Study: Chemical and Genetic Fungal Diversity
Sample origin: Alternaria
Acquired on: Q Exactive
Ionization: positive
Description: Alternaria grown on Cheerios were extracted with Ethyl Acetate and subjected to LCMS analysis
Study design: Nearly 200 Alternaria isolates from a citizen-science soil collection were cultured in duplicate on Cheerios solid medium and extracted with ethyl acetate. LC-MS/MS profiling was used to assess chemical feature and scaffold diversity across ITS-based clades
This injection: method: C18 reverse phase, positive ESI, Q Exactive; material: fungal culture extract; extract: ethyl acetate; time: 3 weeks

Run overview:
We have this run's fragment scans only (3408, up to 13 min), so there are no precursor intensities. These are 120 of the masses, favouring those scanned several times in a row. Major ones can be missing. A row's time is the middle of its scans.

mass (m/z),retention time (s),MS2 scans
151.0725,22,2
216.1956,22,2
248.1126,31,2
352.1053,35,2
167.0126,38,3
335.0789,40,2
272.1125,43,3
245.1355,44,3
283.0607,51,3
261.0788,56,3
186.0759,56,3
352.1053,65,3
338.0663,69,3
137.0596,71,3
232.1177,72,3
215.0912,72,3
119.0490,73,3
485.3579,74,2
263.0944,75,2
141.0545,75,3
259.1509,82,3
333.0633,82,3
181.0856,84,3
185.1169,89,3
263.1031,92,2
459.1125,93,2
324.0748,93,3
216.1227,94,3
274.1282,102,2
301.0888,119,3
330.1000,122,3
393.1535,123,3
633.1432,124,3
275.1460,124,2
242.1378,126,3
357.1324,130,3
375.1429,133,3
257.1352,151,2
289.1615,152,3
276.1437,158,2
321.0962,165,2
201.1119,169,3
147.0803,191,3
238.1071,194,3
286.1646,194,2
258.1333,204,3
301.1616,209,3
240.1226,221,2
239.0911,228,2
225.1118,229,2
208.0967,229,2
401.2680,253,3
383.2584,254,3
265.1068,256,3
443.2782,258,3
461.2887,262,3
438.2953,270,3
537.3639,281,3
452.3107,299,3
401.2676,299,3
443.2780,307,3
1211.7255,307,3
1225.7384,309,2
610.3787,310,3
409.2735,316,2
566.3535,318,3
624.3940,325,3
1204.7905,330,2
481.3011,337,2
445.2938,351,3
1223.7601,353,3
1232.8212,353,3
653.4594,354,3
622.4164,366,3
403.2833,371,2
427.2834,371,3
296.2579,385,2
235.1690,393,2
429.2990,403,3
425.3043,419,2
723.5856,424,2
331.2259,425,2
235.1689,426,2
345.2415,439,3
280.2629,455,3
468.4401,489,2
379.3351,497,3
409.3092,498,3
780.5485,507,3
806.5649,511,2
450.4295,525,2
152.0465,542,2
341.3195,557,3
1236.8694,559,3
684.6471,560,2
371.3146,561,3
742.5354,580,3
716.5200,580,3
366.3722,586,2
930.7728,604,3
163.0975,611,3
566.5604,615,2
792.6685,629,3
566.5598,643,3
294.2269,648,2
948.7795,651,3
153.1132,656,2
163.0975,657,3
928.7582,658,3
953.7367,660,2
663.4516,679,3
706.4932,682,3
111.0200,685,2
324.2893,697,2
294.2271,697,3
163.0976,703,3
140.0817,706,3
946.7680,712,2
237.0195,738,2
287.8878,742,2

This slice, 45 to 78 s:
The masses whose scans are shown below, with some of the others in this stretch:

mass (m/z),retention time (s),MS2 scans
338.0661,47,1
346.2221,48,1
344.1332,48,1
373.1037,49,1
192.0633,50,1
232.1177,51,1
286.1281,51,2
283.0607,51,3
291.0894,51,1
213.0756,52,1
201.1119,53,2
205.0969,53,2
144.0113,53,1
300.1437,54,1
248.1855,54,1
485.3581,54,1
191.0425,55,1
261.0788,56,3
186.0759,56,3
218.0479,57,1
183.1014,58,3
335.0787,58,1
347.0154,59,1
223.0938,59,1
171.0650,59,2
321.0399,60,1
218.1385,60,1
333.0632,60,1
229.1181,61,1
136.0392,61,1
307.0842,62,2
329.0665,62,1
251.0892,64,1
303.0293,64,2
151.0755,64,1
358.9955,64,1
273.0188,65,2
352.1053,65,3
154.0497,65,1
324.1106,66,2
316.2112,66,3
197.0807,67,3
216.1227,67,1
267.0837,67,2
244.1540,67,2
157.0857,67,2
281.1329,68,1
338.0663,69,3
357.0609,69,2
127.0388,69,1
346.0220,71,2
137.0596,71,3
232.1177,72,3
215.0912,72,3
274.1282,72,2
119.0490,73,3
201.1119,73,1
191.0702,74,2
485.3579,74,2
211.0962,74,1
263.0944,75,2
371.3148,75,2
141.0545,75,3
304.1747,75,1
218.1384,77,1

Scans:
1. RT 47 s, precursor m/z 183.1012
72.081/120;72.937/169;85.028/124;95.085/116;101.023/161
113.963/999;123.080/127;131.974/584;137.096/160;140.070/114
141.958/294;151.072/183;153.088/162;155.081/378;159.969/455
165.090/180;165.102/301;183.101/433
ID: Composition C10H15O3+; not identified further. Much of the strong signal is not assigned to this ion.

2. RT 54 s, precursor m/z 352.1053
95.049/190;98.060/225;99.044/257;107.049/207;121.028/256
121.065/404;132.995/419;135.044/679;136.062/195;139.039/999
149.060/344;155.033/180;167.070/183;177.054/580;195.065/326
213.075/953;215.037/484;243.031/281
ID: Reads as calcium adduct ion (CaC15H22NO6+).

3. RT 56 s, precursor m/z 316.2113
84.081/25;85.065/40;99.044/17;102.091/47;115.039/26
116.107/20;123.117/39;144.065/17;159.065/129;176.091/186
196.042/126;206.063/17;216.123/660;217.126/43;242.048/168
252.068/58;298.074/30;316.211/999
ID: [M+H]+ of C16H29NO5; best candidate, uncertain: COC(=O)CCC(=O)OCCN1C(C)(C)CC(O)CC1(C)C.
Peaks: m/z 316.211 precursor; m/z 216.123 C10H18NO4+; m/z 176.091 C7H14NO4+; m/z 159.065 C7H11O4+; m/z 123.117 C9H15+; m/z 102.091 C5H12NO+; m/z 85.065 C5H9O+
Ranked candidates for C16H29NO5 [M+H]+: COC(=O)CCC(=O)OCCN1C(C)(C)CC(O)CC1(C)C 63%; C=C(CC(=O)OC)OOCCN1C(C)(C)CC(O)CC1(C)C 6%; COC(=O)CCC(=O)OCCN1C(C)(C)CCC(O)C1(C)C 3%; other 28%

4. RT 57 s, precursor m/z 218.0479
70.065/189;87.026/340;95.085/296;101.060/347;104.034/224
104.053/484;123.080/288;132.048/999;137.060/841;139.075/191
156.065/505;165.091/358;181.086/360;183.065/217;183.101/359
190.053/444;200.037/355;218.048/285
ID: Likely formula C8H11NO4S ([M+H]+, ion C8H12NO4S+).
Peaks: m/z 218.048 precursor; m/z 200.037 C8H10NO3S+; m/z 190.053 C7H12NO3S+; m/z 156.065 C7H10NO3+; m/z 139.075 C8H11O2+; m/z 137.060 C8H9O2+; m/z 132.048 C5H10NOS+; m/z 123.080 C8H11O+; m/z 104.053 C4H10NS+; m/z 104.034 C3H6NO3+; m/z 101.060 C5H9O2+; m/z 95.085 C7H11+; m/z 87.026 C4H7S+; m/z 70.065 C4H8N+

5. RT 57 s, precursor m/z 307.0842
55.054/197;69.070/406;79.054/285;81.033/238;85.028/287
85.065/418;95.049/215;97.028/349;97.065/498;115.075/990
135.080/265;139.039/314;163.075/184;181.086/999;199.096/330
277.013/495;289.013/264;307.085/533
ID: Tentative formulas, best first: C12H19O7S+ 0.88; C15H16ClN2O3+ 0.09. Top candidate: [M+H]+ of C12H18O7S. Under C12H19O7S+: fragments: 199.096 C10H15O4+, 181.086 C10H13O3+, 163.075 C10H11O2+, 139.039 C7H7O3+, 135.080 C9H11O+, 115.075 C6H11O2+, 97.065 C6H9O+, 97.028 C5H5O2+, 95.049 C6H7O+, 85.065 C5H9O+, 85.028 C4H5O2+, 81.033 C5H5O+, 79.054 C6H7+, 69.070 C5H9+, 55.054 C4H7+. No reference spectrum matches.

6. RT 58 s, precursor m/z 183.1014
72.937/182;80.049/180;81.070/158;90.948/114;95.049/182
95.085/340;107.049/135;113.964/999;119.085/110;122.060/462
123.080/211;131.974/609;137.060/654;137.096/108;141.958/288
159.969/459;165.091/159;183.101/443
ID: Likely formula C10H14O3 ([M+H]+, ion C10H15O3+). Much of the strong signal is not assigned to this ion.

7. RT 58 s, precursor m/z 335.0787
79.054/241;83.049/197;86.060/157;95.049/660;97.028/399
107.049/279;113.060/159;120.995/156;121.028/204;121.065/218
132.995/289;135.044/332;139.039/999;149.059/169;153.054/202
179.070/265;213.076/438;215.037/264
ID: Formula only (level 4): C13H18O8S, [M+H]+.
Peaks: m/z 215.037 C9H11O4S+; m/z 213.076 C10H13O5+; m/z 179.070 C10H11O3+; m/z 153.054 C8H9O3+; m/z 149.059 C9H9O2+; m/z 139.039 C7H7O3+; m/z 135.044 C8H7O2+; m/z 132.995 C4H5O3S+; m/z 121.065 C8H9O+; m/z 121.028 C7H5O2+; m/z 120.995 C3H5O3S+; m/z 113.060 C6H9O2+; m/z 107.049 C7H7O+; m/z 97.028 C5H5O2+; m/z 95.049 C6H7O+; m/z 83.049 C5H7O+; m/z 79.054 C6H7+

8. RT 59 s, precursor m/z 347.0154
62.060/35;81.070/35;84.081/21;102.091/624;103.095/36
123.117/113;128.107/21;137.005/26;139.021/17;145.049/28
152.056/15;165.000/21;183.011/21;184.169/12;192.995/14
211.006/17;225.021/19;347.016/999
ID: Low-mass fragments fit 123.117 C9H15+, 102.091 C5H12NO+, 81.070 C6H9+, 62.060 C2H8NO+. No formula scored well. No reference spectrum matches.

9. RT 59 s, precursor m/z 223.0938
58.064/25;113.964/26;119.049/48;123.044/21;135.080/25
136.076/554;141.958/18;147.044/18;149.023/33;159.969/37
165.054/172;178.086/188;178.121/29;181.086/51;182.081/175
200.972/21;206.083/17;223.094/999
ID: Tentative composition C10H16NaO4+. Another ion of the same compound would help confirm this.

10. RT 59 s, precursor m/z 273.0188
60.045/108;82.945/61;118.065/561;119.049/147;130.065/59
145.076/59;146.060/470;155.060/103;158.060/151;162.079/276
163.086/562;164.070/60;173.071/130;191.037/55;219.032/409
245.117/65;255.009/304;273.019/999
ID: Composition C11H11Cl2N2O2+; not identified further.
Peaks: m/z 273.019 precursor; m/z 255.009 C11H9Cl2N2O+; m/z 219.032 C11H8ClN2O+; m/z 191.037 C10H8ClN2+; m/z 173.071 C10H9N2O+; m/z 164.070 C9H10NO2+; m/z 163.086 C9H11N2O+; m/z 162.079 C9H10N2O+•; m/z 158.060 C10H8NO+; m/z 155.060 C10H7N2+; m/z 146.060 C9H8NO+; m/z 145.076 C9H9N2+; m/z 130.065 C9H8N+; m/z 119.049 C8H7O+; m/z 118.065 C8H8N+; m/z 82.945 CHCl2+; m/z 60.045 C2H6NO+

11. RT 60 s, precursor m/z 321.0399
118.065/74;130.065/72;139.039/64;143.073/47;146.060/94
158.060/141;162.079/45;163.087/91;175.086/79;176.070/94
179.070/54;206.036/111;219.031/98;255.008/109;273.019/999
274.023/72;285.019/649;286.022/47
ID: [M+H]+ of C12H14Cl2N2O4; a weak lead is NC(=O)c1ccc(C(O)C(CO)NC(=O)C(Cl)Cl)cc1 or something close to it.
Peaks: m/z 285.019 C12H11Cl2N2O2+; m/z 273.019 C11H11Cl2N2O2+; m/z 255.008 C11H9Cl2N2O+; m/z 219.031 C11H8ClN2O+; m/z 206.036 C11H9ClNO+; m/z 179.070 C10H11O3+; m/z 176.070 C10H10NO2+; m/z 175.086 C10H11N2O+; m/z 163.087 C9H11N2O+; m/z 158.060 C10H8NO+; m/z 146.060 C9H8NO+; m/z 139.039 C7H7O3+; m/z 130.065 C9H8N+; m/z 118.065 C8H8N+
Ranked candidates for C12H14Cl2N2O4 [M+H]+: NC(=O)c1ccc(C(O)C(CO)NC(=O)C(Cl)Cl)cc1 36%; O=CNc1ccc(C(O)C(CO)NC(=O)C(Cl)Cl)cc1 (in silico) 3%; other 61%

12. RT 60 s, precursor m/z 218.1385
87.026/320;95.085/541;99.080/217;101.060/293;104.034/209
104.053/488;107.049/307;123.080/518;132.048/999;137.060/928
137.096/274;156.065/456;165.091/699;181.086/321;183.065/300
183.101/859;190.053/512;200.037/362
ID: Composition C10H20NO4+; not identified further.
Peaks: m/z 183.101 C10H15O3+; m/z 165.091 C10H13O2+; m/z 156.065 C7H10NO3+; m/z 137.096 C9H13O+; m/z 137.060 C8H9O2+; m/z 123.080 C8H11O+; m/z 107.049 C7H7O+; m/z 101.060 C5H9O2+; m/z 99.080 C6H11O+; m/z 95.085 C7H11+

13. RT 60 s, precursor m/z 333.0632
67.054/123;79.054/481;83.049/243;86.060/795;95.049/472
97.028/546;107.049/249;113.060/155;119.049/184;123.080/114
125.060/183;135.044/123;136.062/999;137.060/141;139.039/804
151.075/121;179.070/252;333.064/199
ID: Low-mass fragments fit 151.075 C9H11O2+, 139.039 C7H7O3+, 125.060 C7H9O2+, 123.080 C8H11O+, 113.060 C6H9O2+, 107.049 C7H7O+, 97.028 C5H5O2+, 95.049 C6H7O+, 86.060 C4H8NO+, 83.049 C5H7O+, 79.054 C6H7+, 67.054 C5H7+. No formula scored well. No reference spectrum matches.

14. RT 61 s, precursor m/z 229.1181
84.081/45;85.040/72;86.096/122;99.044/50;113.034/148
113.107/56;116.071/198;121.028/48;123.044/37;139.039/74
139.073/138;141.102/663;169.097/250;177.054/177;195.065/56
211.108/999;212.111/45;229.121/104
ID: Likely formula C10H16N2O4 ([M+H]+, ion C10H17N2O4+). Likely class: Carboxylic acids and derivatives.
Peaks: m/z 211.108 C10H15N2O3+; m/z 169.097 C8H13N2O2+; m/z 141.102 C7H13N2O+; m/z 139.039 C7H7O3+; m/z 121.028 C7H5O2+; m/z 116.071 C5H10NO2+; m/z 113.107 C6H13N2+; m/z 113.034 C4H5N2O2+; m/z 99.044 C5H7O2+; m/z 86.096 C5H12N+; m/z 85.040 C3H5N2O+; m/z 84.081 C5H10N+
Ranked candidates for C10H16N2O4 [M+H]+: CC(C)CC1NC(=O)C(CC(=O)O)NC1=O 23%; other 77%

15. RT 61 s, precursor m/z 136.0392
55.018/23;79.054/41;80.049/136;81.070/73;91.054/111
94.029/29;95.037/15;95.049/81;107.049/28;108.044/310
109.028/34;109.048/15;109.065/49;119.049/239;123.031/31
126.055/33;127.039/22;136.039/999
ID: Composition C7H6NO2+; not identified further.

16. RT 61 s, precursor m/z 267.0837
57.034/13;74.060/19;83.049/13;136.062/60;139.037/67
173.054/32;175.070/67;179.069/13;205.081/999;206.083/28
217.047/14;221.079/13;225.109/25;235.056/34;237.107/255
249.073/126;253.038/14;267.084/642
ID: Likely formula C11H16O6 ([M+Na]+, ion C11H16NaO6+). Much of the strong signal is not assigned to this ion.

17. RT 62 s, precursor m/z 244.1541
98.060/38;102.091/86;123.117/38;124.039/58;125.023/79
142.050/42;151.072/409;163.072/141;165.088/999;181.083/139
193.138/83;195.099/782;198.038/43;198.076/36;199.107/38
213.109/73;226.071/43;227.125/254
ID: Composition C12H22NO4+; not identified further. A better scan would help confirm this. Much of the strong signal is not assigned to this ion.

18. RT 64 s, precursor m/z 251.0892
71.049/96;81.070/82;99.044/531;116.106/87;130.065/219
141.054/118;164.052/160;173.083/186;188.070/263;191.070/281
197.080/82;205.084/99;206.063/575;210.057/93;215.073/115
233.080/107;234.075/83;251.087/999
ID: Tentative composition C11H16NaO5+. Another ion of the same compound would help confirm this.

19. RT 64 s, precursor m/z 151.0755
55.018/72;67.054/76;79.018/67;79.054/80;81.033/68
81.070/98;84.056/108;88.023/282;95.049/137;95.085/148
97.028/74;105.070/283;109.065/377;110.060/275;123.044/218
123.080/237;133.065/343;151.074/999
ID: Composition C9H11O2+; not identified further.
Peaks: m/z 151.074 precursor; m/z 133.065 C9H9O+; m/z 123.080 C8H11O+; m/z 123.044 C7H7O2+; m/z 109.065 C7H9O+; m/z 105.070 C8H9+; m/z 97.028 C5H5O2+; m/z 95.085 C7H11+; m/z 95.049 C6H7O+; m/z 81.070 C6H9+; m/z 81.033 C5H5O+; m/z 79.054 C6H7+; m/z 79.018 C5H3O+; m/z 67.054 C5H7+; m/z 55.018 C3H3O+

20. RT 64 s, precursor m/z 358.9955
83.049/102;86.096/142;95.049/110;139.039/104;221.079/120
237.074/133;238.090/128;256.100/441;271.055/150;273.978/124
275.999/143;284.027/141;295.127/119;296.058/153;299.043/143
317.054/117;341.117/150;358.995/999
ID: Elutes with scan 11, and the two masses fit one molecule, C12H14Cl2N2O4, as [M+H]+ there and [M+K]+ here. That would make the ion C12H14Cl2KN2O4+.

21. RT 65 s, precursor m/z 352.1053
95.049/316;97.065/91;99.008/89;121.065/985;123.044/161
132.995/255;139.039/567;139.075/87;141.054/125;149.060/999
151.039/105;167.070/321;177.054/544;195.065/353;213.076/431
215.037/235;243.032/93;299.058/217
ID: Reads as calcium adduct ion (CaC15H22NO6+).

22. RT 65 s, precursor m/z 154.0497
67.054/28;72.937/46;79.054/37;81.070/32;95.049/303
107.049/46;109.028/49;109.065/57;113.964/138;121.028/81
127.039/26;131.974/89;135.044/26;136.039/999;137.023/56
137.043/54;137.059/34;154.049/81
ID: Composition C7H8NO3+; not identified further.
Peaks: m/z 154.049 precursor; m/z 137.023 C7H5O3+; m/z 136.039 C7H6NO2+; m/z 109.028 C6H5O2+; m/z 95.049 C6H7O+

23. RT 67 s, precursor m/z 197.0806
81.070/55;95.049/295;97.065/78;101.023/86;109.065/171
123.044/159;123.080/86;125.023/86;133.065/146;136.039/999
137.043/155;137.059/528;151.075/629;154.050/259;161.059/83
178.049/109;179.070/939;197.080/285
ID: Composition C10H13O4+; not identified further.
Peaks: m/z 197.080 precursor; m/z 179.070 C10H11O3+; m/z 161.059 C10H9O2+; m/z 151.075 C9H11O2+; m/z 137.059 C8H9O2+; m/z 133.065 C9H9O+; m/z 125.023 C6H5O3+; m/z 123.080 C8H11O+; m/z 123.044 C7H7O2+; m/z 109.065 C7H9O+; m/z 101.023 C4H5O3+; m/z 97.065 C6H9O+; m/z 95.049 C6H7O+; m/z 81.070 C6H9+

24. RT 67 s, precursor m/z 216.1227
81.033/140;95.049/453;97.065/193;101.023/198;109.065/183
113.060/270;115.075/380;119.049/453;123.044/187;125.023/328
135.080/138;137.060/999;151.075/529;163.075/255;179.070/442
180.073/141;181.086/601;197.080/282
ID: Likely formula C10H14O4 ([M+NH4]+, ion C10H18NO4+).
Peaks: m/z 181.086 C10H13O3+; m/z 163.075 C10H11O2+; m/z 151.075 C9H11O2+; m/z 137.060 C8H9O2+; m/z 135.080 C9H11O+; m/z 123.044 C7H7O2+; m/z 119.049 C8H7O+; m/z 115.075 C6H11O2+; m/z 113.060 C6H9O2+; m/z 109.065 C7H9O+; m/z 101.023 C4H5O3+; m/z 97.065 C6H9O+; m/z 95.049 C6H7O+; m/z 81.033 C5H5O+

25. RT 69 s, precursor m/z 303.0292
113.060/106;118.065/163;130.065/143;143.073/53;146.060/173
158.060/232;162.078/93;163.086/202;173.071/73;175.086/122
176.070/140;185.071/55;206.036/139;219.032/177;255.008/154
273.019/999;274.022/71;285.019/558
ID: Comes out with scan 11, and together they fit one molecule, C12H14Cl2N2O4, as [M+H]+ there and [M+H-H2O]+ here. That would make the ion C12H13Cl2N2O3+.
Peaks: m/z 285.019 C12H11Cl2N2O2+; m/z 273.019 C11H11Cl2N2O2+; m/z 255.008 C11H9Cl2N2O+; m/z 219.032 C11H8ClN2O+; m/z 206.036 C11H9ClNO+; m/z 185.071 C11H9N2O+; m/z 176.070 C10H10NO2+; m/z 175.086 C10H11N2O+; m/z 173.071 C10H9N2O+; m/z 163.086 C9H11N2O+; m/z 158.060 C10H8NO+; m/z 146.060 C9H8NO+; m/z 130.065 C9H8N+; m/z 118.065 C8H8N+; m/z 113.060 C6H9O2+

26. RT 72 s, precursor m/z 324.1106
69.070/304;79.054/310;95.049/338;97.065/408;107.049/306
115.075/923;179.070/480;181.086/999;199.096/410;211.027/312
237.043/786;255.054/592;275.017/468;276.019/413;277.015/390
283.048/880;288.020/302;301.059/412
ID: Low-mass fragments fit 115.075 C6H11O2+, 107.049 C7H7O+, 97.065 C6H9O+, 95.049 C6H7O+, 79.054 C6H7+, 69.070 C5H9+. No formula scored well. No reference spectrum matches.

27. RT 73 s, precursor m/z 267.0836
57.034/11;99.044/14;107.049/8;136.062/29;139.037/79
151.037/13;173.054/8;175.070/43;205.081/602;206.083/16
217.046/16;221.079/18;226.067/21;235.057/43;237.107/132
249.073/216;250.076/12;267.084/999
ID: Likely formula C11H16O6 ([M+Na]+, ion C11H16NaO6+).

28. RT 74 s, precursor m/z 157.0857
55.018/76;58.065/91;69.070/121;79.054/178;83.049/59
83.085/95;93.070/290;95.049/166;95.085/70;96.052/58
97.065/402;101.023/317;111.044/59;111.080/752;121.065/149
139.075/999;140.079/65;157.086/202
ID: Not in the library, but it fragments like Terrein (CC=CC1=CC(=O)C(O)C1O) offset by +2.0157 = +H2. Formula C8H12O3, [M+H]+. The scaffold is a hypothesis.
Peaks: m/z 157.086 precursor; m/z 139.075 C8H11O2+; m/z 121.065 C8H9O+; m/z 111.080 C7H11O+; m/z 111.044 C6H7O2+; m/z 97.065 C6H9O+; m/z 95.085 C7H11+; m/z 95.049 C6H7O+; m/z 93.070 C7H9+; m/z 83.085 C6H11+; m/z 79.054 C6H7+

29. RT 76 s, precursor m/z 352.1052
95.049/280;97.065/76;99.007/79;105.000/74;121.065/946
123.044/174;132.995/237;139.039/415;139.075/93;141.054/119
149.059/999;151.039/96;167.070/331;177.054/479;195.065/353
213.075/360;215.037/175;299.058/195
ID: Reads as calcium adduct ion (CaC15H22NO6+).

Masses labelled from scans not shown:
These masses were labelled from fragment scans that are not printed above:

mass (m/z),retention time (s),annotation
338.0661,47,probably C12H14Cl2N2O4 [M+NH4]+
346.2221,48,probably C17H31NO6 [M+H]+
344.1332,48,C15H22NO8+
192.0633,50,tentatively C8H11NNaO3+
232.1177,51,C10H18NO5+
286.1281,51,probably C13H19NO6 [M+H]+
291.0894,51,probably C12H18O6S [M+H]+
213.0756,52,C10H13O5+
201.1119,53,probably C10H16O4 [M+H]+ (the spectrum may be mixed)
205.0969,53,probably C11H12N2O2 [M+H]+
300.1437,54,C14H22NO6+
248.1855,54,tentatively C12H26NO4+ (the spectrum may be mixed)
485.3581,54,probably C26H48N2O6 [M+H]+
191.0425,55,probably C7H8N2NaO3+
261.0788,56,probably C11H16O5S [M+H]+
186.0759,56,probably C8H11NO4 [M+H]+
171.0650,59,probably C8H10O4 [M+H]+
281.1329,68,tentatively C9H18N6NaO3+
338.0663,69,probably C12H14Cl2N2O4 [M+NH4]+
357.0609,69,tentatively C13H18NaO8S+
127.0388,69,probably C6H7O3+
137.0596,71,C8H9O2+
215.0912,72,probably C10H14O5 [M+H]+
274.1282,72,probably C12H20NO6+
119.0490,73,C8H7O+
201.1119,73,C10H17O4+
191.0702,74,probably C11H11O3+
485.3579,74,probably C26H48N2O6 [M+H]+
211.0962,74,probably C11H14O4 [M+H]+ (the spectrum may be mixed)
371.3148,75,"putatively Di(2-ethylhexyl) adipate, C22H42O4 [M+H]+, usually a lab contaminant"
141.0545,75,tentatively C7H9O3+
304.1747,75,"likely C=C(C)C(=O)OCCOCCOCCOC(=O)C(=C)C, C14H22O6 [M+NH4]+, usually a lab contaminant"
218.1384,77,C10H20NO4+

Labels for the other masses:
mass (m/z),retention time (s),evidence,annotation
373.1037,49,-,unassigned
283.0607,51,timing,probably [M+Na]+ of the molecule that gives 261.0788 (C11H16O5S)
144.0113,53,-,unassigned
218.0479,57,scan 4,probably C8H11NO4S [M+H]+
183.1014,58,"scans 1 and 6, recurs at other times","probably C10H14O3 [M+H]+ (the spectrum may be mixed) (perhaps background, or a peak's tail)"
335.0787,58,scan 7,probably C13H18O8S [M+H]+
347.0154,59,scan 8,unassigned
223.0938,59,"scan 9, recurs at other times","tentatively C10H16NaO4+ (perhaps background, or a peak's tail)"
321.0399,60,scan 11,"tentatively NC(=O)c1ccc(C(O)C(CO)NC(=O)C(Cl)Cl)cc1 or an isomer, C12H14Cl2N2O4 [M+H]+"
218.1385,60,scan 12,C10H20NO4+
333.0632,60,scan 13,unassigned
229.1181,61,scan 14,probably C10H16N2O4 [M+H]+
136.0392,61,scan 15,probably C7H6NO2+
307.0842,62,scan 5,unassigned
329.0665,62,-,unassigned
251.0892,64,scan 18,tentatively C11H16NaO5+
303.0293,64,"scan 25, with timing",probably [M+H-H2O]+ of the molecule that gives 321.0399 (tentatively NC(=O)c1ccc(C(O)C(CO)NC(=O)C(Cl)Cl)cc1 or an isomer)
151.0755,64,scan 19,C9H11O2+
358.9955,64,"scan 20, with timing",probably [M+K]+ of the molecule that gives 321.0399 (tentatively NC(=O)c1ccc(C(O)C(CO)NC(=O)C(Cl)Cl)cc1 or an isomer)
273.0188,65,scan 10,C11H11Cl2N2O2+
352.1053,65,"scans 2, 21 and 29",probably a calcium adduct ion
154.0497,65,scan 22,C7H8NO3+
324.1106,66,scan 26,unassigned
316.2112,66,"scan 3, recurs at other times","tentatively COC(=O)CCC(=O)OCCN1C(C)(C)CC(O)CC1(C)C, C16H29NO5 [M+H]+, usually a lab contaminant (perhaps background, or a peak's tail)"
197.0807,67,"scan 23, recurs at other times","C10H13O4+ (perhaps background, or a peak's tail)"
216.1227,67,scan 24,probably C10H14O4 [M+NH4]+
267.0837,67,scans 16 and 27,probably C11H16O6 [M+Na]+ (the spectrum may be mixed)
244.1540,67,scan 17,probably C12H22NO4+ (the spectrum may be mixed)
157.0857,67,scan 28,probably C8H12O3 [M+H]+
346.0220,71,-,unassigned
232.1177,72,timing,probably [M+NH4]+ of the molecule that gives 215.0912 (C10H14O5)
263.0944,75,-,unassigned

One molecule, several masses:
- At 56 s, 2 masses probably come from one molecule, C11H16O5S: 261.0788 [M+H]+ and 283.0607 [M+Na]+.
- At 60 s, 3 masses probably come from one molecule, tentatively NC(=O)c1ccc(C(O)C(CO)NC(=O)C(Cl)Cl)cc1 or an isomer (C12H14Cl2N2O4): 321.0399 [M+H]+, 358.9955 [M+K]+ and 303.0293 [M+H-H2O]+.
- At 72 s, 2 masses probably come from one molecule, C10H14O5: 215.0912 [M+H]+ and 232.1177 [M+NH4]+.